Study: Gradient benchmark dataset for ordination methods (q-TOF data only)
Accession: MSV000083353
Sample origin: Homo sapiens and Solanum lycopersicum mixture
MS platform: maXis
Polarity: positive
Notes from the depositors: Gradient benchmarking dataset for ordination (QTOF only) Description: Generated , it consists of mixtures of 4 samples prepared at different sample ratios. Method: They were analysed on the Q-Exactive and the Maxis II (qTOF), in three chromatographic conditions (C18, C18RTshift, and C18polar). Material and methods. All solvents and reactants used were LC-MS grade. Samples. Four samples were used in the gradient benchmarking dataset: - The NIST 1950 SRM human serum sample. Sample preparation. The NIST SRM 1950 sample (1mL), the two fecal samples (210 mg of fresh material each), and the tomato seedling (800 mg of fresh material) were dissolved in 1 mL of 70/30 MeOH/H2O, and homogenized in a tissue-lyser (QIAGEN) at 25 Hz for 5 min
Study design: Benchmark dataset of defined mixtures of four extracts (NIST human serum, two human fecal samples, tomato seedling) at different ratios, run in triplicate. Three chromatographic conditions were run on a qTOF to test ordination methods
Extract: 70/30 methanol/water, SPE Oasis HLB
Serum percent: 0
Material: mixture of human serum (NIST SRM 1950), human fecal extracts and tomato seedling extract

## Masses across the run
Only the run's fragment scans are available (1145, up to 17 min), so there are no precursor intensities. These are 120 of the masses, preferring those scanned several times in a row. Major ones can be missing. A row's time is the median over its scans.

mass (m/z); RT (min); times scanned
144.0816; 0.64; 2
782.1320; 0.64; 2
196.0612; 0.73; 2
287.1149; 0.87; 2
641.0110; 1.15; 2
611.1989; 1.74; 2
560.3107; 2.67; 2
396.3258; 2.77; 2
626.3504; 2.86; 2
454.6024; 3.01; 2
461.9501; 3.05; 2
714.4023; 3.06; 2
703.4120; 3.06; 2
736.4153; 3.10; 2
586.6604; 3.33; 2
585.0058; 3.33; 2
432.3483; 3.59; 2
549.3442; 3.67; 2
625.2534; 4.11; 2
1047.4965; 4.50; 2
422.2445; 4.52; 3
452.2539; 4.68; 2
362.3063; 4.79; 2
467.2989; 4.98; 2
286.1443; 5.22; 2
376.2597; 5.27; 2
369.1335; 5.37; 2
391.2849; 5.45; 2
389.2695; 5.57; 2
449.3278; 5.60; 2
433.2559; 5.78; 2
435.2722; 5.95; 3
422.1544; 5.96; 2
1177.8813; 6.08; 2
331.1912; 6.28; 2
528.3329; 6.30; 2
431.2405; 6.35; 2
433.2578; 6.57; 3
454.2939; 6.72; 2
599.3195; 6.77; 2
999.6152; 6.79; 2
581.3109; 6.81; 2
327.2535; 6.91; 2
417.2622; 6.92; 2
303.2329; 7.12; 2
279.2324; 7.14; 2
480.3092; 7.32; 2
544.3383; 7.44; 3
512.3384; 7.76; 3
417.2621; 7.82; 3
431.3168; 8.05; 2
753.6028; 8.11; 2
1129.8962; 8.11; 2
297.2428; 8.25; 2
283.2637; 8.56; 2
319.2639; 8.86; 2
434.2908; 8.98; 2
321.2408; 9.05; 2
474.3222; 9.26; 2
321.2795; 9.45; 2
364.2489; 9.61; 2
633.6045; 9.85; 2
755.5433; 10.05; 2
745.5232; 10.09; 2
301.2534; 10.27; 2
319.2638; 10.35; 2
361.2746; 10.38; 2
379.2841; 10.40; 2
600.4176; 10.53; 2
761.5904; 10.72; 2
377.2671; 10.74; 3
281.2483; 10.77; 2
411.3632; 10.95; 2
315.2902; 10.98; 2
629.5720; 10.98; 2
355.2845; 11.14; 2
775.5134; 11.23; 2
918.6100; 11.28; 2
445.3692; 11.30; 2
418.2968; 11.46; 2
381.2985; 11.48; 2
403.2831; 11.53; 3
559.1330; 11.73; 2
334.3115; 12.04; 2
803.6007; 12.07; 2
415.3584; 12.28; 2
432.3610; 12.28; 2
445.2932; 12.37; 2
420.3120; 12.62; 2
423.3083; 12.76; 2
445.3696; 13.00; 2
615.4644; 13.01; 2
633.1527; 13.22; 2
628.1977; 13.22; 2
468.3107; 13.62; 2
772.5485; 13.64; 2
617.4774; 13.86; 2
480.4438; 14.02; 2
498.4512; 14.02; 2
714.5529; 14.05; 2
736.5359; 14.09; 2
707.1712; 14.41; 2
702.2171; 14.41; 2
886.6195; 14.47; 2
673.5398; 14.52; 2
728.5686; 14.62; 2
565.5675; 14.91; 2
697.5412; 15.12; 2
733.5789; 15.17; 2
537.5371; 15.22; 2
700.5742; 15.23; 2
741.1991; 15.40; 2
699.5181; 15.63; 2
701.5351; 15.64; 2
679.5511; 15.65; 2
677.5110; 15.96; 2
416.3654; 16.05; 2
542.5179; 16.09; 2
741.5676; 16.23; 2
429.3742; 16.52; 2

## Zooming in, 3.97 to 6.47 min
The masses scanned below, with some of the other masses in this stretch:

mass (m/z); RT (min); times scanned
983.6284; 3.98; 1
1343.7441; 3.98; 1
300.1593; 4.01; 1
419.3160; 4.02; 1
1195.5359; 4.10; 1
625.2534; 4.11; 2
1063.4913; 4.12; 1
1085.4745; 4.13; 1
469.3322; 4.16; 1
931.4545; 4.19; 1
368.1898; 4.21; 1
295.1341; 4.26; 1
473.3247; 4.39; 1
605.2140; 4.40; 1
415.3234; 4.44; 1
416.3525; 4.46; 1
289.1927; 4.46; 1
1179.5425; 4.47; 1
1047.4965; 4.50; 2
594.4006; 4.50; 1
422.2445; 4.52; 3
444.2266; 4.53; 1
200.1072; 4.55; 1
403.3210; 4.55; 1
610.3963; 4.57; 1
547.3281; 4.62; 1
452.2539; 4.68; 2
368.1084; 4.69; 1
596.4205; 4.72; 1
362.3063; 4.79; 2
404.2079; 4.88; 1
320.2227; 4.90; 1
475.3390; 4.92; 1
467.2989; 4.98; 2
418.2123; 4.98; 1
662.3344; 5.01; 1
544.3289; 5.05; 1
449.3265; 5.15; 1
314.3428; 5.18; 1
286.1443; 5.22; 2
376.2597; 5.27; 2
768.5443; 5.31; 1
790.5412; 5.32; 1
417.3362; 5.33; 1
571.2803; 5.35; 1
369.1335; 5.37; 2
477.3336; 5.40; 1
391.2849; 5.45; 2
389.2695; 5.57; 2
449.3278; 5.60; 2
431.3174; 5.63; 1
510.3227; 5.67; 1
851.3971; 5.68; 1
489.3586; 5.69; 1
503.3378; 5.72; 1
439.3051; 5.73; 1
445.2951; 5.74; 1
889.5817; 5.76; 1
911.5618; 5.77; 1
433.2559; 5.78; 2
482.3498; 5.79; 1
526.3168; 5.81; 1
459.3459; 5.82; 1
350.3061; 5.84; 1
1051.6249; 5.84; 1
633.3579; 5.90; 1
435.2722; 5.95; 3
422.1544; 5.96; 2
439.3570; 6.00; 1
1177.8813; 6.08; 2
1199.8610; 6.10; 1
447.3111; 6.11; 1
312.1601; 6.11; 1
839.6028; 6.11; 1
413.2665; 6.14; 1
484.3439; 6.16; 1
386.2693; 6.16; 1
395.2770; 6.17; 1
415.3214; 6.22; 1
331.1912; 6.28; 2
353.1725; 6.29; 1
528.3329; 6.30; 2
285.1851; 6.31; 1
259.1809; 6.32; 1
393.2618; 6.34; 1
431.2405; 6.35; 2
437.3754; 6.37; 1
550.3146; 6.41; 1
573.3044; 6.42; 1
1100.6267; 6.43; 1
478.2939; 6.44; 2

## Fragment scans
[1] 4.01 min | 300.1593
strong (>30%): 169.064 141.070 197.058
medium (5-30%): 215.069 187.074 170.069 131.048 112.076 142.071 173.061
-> Small ions: 141.070 C11H9+, 112.076 C6H10NO+. No confident formula. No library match.

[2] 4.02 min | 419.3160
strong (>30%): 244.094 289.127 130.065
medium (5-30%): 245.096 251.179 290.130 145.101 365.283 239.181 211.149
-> Best ion formula, uncertain: C26H43O4+. This scan alone may not settle the call. Some main peaks are unassigned, so the spectrum may be mixed.

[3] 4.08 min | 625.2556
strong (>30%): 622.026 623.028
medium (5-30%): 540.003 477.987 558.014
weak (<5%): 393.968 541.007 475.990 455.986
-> Best ion formula, uncertain: C36H37N2O8+. Some main peaks are unassigned, so the spectrum may be mixed.

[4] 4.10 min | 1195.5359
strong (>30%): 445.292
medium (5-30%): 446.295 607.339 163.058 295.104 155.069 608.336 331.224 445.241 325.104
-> Best ion formula, uncertain: C55H87O28+.

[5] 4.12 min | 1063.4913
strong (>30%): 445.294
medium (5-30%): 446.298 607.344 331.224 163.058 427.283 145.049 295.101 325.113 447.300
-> Ion C50H79O24+, likely [M+H]+ of C50H78O24; structure open. Confidence 0.97. Likely class: Steroids and steroid derivatives.
Peaks: 445.294 C27H41O5+; 427.283 C27H39O4+; 325.113 C12H21O10+; 145.049 C6H9O4+

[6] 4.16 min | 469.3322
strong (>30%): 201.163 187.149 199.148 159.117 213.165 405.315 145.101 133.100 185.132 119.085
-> Composition C30H45O4+; not identified further. Confidence 1.00. Likely class: Prenol lipids.
Peaks: 405.315 C29H41O+ (CH2O2 + H2O lost); 213.165 C16H21+; 201.163 C15H21+; 199.148 C15H19+; 187.149 C14H19+; 185.132 C14H17+; 159.117 C12H15+; 145.101 C11H13+; 133.100 C10H13+; 119.085 C9H11+
Structure candidates for C30H46O5 [M+H-H2O]+, most likely first: Quillaic acid, CC1(C)CCC2(C(=O)O)C(O)CC3(C)C(=CCC4C5(C)CCC(O)C(C)(C=O)C5CCC43C)C2C1 0.11; not listed 0.89

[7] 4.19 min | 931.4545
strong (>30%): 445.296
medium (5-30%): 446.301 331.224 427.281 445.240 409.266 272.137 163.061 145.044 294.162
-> Ion C45H71O20+, likely [M+H]+ of C45H70O20; structure open. Confidence 0.81. Likely class: Steroids and steroid derivatives.
Peaks: 445.296 C27H41O5+; 163.061 C6H11O5+
Structure candidates for C45H70O20 [M+H]+, most likely first: CC1CCC2(OC1)OC1CC3C4CCC5CC(OC6OC(CO)C(OC7OC(CO)C(O)C(O)C7OC7OC(CO)C(O)C(O)C7O)C(O)C6O)C(O)CC5(C)C4=CC(=O)C3(C)C1C2C 0.15; CC1C2C(CC3C4CC=C5CC(OC6OC(CO)C(OC7OC(CO)C(O)C(O)C7O)C(O)C6O)CCC5(C)C4CC(=O)C32C)OC12CCC(COC1OC(CO)C(O)C(O)C1O)CO2 0.04; CC1COC2(CC1O)OC1CC3C4CC=C5CC(OC6OC(CO)C(OC7OC(CO)C(O)C(O)C7OC7OC(CO)C(O)C(O)C7O)C(O)C6O)CCC5(C)C4CC(=O)C3(C)C1C2C 0.03; not listed 0.78

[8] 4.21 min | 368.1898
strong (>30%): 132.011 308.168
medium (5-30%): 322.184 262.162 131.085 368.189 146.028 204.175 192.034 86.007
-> Ion C19H30NO4S+, likely [M+H]+ of C19H29NO4S; structure open. Confidence 0.88.
Peaks: 368.189 C19H30NO4S+ precursor; 322.184 C18H28NO2S+ (CH2O2 lost); 308.168 C17H26NO2S+ (C2H4O2 lost); 262.162 C16H24NS+; 204.175 C14H22N+; 132.011 C4H6NO2S+; 131.085 C10H11+

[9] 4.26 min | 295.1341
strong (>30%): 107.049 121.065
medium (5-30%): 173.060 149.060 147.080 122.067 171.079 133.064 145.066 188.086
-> Small ions: 121.065 C8H9O+, 107.049 C7H7O+. No confident formula. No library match.

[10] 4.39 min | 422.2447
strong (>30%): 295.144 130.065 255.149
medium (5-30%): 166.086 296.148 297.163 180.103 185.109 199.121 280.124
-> Ion C25H32N3O3+, likely [M+H]+ of C25H31N3O3; structure open. This scan alone may not settle the call. Confidence 0.75.
Peaks: 295.144 C18H19N2O2+; 255.149 C16H19N2O+; 166.086 C9H12NO2+; 130.065 C9H8N+

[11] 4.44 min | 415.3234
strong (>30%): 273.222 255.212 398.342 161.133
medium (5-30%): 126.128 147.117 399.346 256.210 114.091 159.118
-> Ion C27H43O3+, likely [M+H]+ of C27H42O3; structure open.

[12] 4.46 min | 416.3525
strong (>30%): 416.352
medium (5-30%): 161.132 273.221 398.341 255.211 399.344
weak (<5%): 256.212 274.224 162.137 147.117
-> Composition C27H46NO2+; not identified further. May be an in-source fragment. Confidence 0.91.
Peaks: 416.352 C27H46NO2+ precursor; 398.341 C27H44NO+ (H2O lost); 273.221 C19H29O+; 255.211 C19H27+; 161.132 C12H17+; 147.117 C11H15+

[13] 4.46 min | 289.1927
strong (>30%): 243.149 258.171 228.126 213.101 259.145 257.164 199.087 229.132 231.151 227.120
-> Best ion formula, uncertain: C17H25N2O2+. This scan alone may not settle the call.

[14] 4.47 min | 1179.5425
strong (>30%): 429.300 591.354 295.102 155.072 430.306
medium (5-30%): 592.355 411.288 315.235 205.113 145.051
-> Best ion formula, uncertain: C55H87O27+. Confidence 0.83. Likely class: Steroids and steroid derivatives.
Peaks: 430.306 C27H42O4+•; 429.300 C27H41O4+; 411.288 C27H39O3+; 295.102 C11H19O9+; 145.051 C6H9O4+
Structure candidates for C55H86O27 [M+H]+, most likely first: CC1CCC2(OC1)OC1CC3C4CC=C5CC(OC6OC(CO)C(OC7OC(CO)C(O)C(OC8OCC(O)C(O)C8O)C7OC7OC(CO)C(O)C(OC8OCC(O)C(O)C8O)C7O)C(O)C6O)CCC5(C)C4CC(=O)C3(C)C1C2C 0.21; CC1CCC2(OC1)OC1CC3C4CCC5CC(OC6OC(CO)C(OC7OC(CO)C(O)C(OC8OCC(O)C(O)C8O)C7OC7OC(CO)C(O)C(OC8OCC(O)C(O)C8O)C7O)C(O)C6O)CCC5(C)C4=CC(=O)C3(C)C1C2C 0.11; not listed 0.68

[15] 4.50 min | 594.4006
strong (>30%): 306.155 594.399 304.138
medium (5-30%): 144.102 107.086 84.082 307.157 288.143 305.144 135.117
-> Small ions: 144.102 C7H14NO2+, 135.117 C10H15+, 107.086 C8H11+. No confident formula. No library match.

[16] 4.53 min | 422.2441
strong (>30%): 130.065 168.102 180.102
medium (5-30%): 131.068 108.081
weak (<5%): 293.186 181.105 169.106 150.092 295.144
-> Ion C25H32N3O3+, likely [M+H]+ of C25H31N3O3; structure open. Confidence 0.90.
Peaks: 293.186 C16H25N2O3+; 180.102 C10H14NO2+; 168.102 C9H14NO2+; 130.065 C9H8N+; 108.081 C7H10N+

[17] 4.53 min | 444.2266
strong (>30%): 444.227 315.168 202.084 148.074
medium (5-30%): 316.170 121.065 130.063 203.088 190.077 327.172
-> Comes out with scan 10, and together they fit one molecule, C25H31N3O3, as [M+H]+ there and [M+Na]+ here. The ion is then C25H31N3NaO3+.
Peaks: 444.227 C25H31N3NaO3+ precursor; 327.172 C22H24NaO+; 315.168 C16H24N2NaO3+; 202.084 C10H13NNaO2+; 190.077 C15H10+•; 148.074 C7H11NNaO+; 130.063 C7H9NNa+; 121.065 C8H9O+

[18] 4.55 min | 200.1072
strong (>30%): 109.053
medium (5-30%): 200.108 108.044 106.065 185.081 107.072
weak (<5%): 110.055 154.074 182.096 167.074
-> Ion C13H14NO+, likely [M+H]+ of C13H13NO; structure open. Confidence 0.97.
Peaks: 200.108 C13H14NO+ precursor; 109.053 C6H7NO+•; 108.044 C6H6NO+ (C7H8 lost); 106.065 C7H8N+ (C6H6O lost)

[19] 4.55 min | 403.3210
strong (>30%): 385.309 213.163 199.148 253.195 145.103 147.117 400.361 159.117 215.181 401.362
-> Composition C26H43O3+; not identified further.

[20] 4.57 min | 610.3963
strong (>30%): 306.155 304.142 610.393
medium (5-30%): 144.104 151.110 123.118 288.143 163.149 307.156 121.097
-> Small ions: 163.149 C12H19+. No confident formula. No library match.

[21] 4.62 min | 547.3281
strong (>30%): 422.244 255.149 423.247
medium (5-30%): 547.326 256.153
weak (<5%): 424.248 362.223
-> Ion C32H43N4O4+, likely [M+H]+ of C32H42N4O4; structure open. Confidence 0.80.
Peaks: 547.326 C32H43N4O4+ precursor; 422.244 C25H32N3O3+; 255.149 C16H19N2O+

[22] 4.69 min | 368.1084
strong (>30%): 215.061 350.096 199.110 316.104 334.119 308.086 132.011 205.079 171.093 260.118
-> Level 4: C16H18FN3O4S | [M+H]+.
Peaks: 350.096 C16H17FN3O3S+ (H2O lost); 308.086 C14H15FN3O2S+ (C2H4O2 lost); 205.079 C11H13N2S+; 171.093 C8H12FN2O+; 132.011 C4H6NO2S+

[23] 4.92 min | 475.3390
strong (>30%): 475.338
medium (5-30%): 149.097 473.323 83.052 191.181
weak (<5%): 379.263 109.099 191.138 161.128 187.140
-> Best ion formula, uncertain: C27H48NaO5+. This ion alone may not settle the call.

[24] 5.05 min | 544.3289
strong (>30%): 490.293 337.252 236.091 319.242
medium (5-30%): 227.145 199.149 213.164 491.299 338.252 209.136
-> Ion C31H46NO7+, likely [M+H]+ of C31H45NO7; structure open. Confidence 0.96. Likely class: Steroids and steroid derivatives.
Peaks: 490.293 C28H42O7+•; 337.252 C24H33O+; 319.242 C24H31+; 236.091 C12H14NO4+; 213.164 C16H21+
Structure candidates for C31H45NO7 [M+H]+, most likely first: CC(CCC(=O)Nc1ccc(O)c(C(=O)O)c1)C1CCC2C3C(O)CC4CC(O)CCC4(C)C3CC(O)C12C (in silico) 0.19; not listed 0.81

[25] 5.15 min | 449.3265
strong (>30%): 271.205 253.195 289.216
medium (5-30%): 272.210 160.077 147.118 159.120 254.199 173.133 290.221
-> Ion C27H45O5+, likely [M+H]+ of C27H44O5; structure open. Confidence 0.91.
Peaks: 289.216 C19H29O2+; 271.205 C19H27O+; 173.133 C13H17+
Structure candidates for C27H44O5 [M+H]+, most likely first: Asperagenin, CC1C2C(CC3C4CC(O)C5CC(O)CCC5(C)C4CCC32C)OC12CCC(C)(O)CO2 0.07; CC1C2C(CC3C4CCC5CC(O)CC(O)C5(C)C4CCC32C)OC12CCC(C)(O)CO2 0.03; not listed 0.90

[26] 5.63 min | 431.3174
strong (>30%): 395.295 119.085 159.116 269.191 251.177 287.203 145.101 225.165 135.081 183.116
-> Composition C27H43O4+; not identified further. Confidence 1.00. Likely class: Steroids and steroid derivatives.
Peaks: 395.295 C27H39O2+ (2 H2O lost); 183.116 C14H15+; 159.116 C12H15+; 145.101 C11H13+; 135.081 C9H11O+; 119.085 C9H11+
Structure candidates, most likely first: CC(CCCC(C)C1CCC2C3C(O)CC4CC(O)C(O)CC4(C)C3CC(O)C12C)C(=O)O as [M+H-2H2O]+ 0.13; CC1=C(CCC(C)CO)OC2CC3C4CCC5CC(O)CCC5(C)C4CC(=O)C3(C)C12 as [M+H]+ 0.05; not listed 0.82

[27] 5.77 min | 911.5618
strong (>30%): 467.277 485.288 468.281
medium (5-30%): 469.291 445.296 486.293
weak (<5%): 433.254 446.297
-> Best ion formula, uncertain: C54H80NaO10+. This ion alone may not settle the call. Confidence 0.69.
Peaks: 485.288 C27H42NaO6+; 467.277 C27H40NaO5+; 445.296 C27H41O5+

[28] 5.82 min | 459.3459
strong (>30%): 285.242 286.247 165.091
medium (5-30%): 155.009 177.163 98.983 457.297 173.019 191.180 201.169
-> Best ion formula, uncertain: C29H47O4+. This spectrum alone may not be enough to confirm it. Confidence 0.67.
Peaks: 285.242 C17H33O3+; 191.180 C14H23+; 177.163 C13H21+; 165.091 C10H13O2+

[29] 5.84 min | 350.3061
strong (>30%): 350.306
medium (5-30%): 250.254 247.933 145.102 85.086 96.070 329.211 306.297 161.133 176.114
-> Composition C22H40NO2+; not identified further.

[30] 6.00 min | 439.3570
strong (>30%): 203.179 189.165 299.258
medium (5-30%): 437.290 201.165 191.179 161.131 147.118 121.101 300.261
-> Composition C30H47O2+; not identified further. Confidence 0.97.
Peaks: 203.179 C15H23+; 201.165 C15H21+; 191.179 C14H23+; 147.118 C11H15+; 121.101 C9H13+

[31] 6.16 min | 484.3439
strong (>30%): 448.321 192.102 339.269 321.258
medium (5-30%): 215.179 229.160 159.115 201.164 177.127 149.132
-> Ion C30H46NO4+, likely [M+H]+ of C30H45NO4; structure open. Confidence 0.96.
Peaks: 448.321 C30H42NO2+ (2 H2O lost); 339.269 C24H35O+; 321.258 C24H33+; 215.179 C16H23+; 201.164 C15H21+; 192.102 C11H14NO2+; 177.127 C12H17O+; 149.132 C11H17+
Structure candidates for C30H45NO4 [M+H]+, most likely first: CC(CCC(=O)Nc1ccccc1O)C1CCC2C3CCC4CC(O)CCC4(C)C3CC(O)C12C (in silico) 0.13; not listed 0.87

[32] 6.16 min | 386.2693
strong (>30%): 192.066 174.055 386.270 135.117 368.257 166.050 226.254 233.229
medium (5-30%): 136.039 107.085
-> Composition C24H36NO3+; not identified further. Confidence 0.98.
Peaks: 386.270 C24H36NO3+ precursor; 368.257 C24H34NO2+ (H2O lost); 192.066 C10H10NO3+; 174.055 C10H8NO2+; 166.050 C8H8NO3+; 136.039 C7H6NO2+; 135.117 C10H15+; 107.085 C8H11+

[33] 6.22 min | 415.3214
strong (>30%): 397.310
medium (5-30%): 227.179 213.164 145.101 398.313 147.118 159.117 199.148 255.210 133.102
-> [M+H-2H2O]+, C27H46O5, C1CC(O)CC2CC(O)C3C(CC(O)C4(C)C(C(C)CCCC(C)C(=O)O)CCC34)C12C, trihydroxycholestanoic acid [level 2]. Belongs to Lipids and lipid-like molecules / Steroids and steroid derivatives.
Peaks: 397.310 C27H41O2+ (H2O lost); 227.179 C17H23+; 213.164 C16H21+; 199.148 C15H19+; 159.117 C12H15+; 145.101 C11H13+; 133.102 C10H13+

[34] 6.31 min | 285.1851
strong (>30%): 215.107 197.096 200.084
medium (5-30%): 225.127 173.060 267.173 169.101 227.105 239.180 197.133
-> Composition C19H25O2+; not identified further. Confidence 1.00.
Peaks: 239.180 C18H23+ (CH2O2 lost); 225.127 C16H17O+ (C3H8O lost); 215.107 C14H15O2+ (C5H10 lost); 200.084 C13H12O2+•; 197.133 C15H17+ (C4H8O2 lost); 197.096 C14H13O+ (C5H12O lost); 173.060 C11H9O2+; 169.101 C13H13+

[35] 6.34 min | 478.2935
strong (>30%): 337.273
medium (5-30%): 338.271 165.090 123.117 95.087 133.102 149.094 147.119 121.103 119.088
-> lysophosphatidylethanolamine; LPE 18:2; C23H44NO7P; [M+H]+.
Peaks: 337.273 C21H37O3+; 133.102 C10H13+; 123.117 C9H15+

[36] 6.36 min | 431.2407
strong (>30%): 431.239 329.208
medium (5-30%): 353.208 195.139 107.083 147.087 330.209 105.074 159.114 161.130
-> Best ion formula, uncertain: C23H36NaO6+. Confidence 0.77.
Peaks: 431.239 C23H36NaO6+ precursor; 353.208 C21H30NaO3+ (C2H6O3 lost); 329.208 C19H30NaO3+; 195.139 C12H19O2+

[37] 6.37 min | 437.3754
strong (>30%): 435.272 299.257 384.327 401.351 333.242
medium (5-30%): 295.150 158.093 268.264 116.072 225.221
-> No confident formula. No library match.

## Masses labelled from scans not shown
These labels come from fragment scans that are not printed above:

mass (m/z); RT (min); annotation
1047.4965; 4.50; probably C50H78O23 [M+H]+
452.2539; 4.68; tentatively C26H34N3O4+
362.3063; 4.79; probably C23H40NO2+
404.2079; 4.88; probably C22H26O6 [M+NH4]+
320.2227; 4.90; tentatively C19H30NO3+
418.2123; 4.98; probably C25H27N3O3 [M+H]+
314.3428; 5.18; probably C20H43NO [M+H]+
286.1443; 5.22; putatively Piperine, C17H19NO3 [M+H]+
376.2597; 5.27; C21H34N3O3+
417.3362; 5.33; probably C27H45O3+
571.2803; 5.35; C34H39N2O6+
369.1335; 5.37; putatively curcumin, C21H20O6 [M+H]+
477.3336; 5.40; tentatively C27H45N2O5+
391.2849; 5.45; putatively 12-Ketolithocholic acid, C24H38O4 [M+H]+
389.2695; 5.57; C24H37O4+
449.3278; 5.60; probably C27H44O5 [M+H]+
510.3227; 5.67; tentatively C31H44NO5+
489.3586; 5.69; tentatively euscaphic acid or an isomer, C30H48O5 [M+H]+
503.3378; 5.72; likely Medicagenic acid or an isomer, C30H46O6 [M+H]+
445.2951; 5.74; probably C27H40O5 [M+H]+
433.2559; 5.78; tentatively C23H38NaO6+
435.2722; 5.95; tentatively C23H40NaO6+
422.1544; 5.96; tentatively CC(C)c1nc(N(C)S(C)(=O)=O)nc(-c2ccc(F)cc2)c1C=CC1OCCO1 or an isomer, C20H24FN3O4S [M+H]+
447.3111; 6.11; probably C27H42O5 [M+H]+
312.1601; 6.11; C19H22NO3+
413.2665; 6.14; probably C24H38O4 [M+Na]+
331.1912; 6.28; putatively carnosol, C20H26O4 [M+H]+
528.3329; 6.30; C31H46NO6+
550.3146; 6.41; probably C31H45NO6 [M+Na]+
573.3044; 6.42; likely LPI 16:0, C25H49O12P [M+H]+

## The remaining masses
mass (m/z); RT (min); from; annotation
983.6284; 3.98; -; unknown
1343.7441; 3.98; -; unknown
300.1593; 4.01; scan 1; unknown
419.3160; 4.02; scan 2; tentatively C26H43O4+ (the spectrum may be mixed)
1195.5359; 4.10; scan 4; tentatively C55H87O28+
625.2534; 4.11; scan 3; tentatively C36H37N2O8+ (the spectrum may be mixed)
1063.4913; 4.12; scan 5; probably C50H78O24 [M+H]+
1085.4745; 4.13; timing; probably [M+Na]+ of the molecule that gives 1063.4913 (C50H78O24)
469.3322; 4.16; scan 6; C30H45O4+
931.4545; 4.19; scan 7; probably C45H70O20 [M+H]+
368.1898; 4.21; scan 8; probably C19H29NO4S [M+H]+
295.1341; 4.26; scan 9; unknown
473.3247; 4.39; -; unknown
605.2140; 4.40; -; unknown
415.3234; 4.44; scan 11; probably C27H42O3 [M+H]+
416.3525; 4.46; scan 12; probably C27H46NO2+
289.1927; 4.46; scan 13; tentatively C17H25N2O2+
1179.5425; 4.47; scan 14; tentatively C55H87O27+
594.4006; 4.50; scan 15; unknown
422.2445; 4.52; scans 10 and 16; probably C25H31N3O3 [M+H]+
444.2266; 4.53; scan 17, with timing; probably [M+Na]+ of the molecule that gives 422.2445 (C25H31N3O3)
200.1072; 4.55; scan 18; probably C13H13NO [M+H]+
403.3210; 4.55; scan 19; probably C26H43O3+
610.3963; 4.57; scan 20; unknown
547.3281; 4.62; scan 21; probably C32H42N4O4 [M+H]+
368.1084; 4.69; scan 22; probably C16H18FN3O4S [M+H]+
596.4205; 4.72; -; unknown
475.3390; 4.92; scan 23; tentatively C27H48NaO5+
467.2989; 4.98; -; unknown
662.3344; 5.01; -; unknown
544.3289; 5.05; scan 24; probably C31H45NO7 [M+H]+
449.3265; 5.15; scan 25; probably C27H44O5 [M+H]+
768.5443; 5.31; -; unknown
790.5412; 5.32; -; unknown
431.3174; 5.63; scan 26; C27H43O4+
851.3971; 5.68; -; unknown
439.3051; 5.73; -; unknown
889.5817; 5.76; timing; probably [2M+H]+ of the molecule that gives 445.2951 (C27H40O5)
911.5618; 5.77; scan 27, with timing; probably [2M+Na]+ of the molecule that gives 445.2951 (C27H40O5)
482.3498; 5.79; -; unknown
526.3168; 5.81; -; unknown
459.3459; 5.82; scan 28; tentatively C29H47O4+
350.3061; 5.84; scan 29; probably C22H40NO2+
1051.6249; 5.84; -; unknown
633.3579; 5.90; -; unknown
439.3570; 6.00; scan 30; C30H47O2+
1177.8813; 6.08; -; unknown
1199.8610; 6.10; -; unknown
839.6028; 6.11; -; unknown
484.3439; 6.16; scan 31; probably C30H45NO4 [M+H]+
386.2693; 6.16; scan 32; C24H36NO3+
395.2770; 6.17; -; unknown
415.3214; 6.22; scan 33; putatively trihydroxycholestanoic acid, C27H46O5 [M+H-2H2O]+
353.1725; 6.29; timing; probably [M+Na]+ of the molecule that gives 331.1912 (putatively carnosol)
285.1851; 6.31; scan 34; C19H25O2+
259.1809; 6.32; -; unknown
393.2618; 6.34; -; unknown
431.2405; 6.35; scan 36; tentatively C23H36NaO6+
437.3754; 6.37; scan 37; unknown
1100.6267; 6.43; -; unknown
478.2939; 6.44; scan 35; LPE 18:2, C23H44NO7P [M+H]+

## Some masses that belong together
- At 4.12 min, 2 masses probably come from one molecule, C50H78O24: 1063.4913 [M+H]+ and 1085.4745 [M+Na]+.
- At 4.52 min, 2 masses probably come from one molecule, C25H31N3O3: 422.2445 [M+H]+ and 444.2266 [M+Na]+.
- At 5.74 min, 3 masses probably come from one molecule, C27H40O5: 445.2951 [M+H]+, 889.5817 [2M+H]+ and 911.5618 [2M+Na]+.
- At 6.28 min, 2 masses probably come from one molecule, putatively carnosol (C20H26O4): 331.1912 [M+H]+ and 353.1725 [M+Na]+.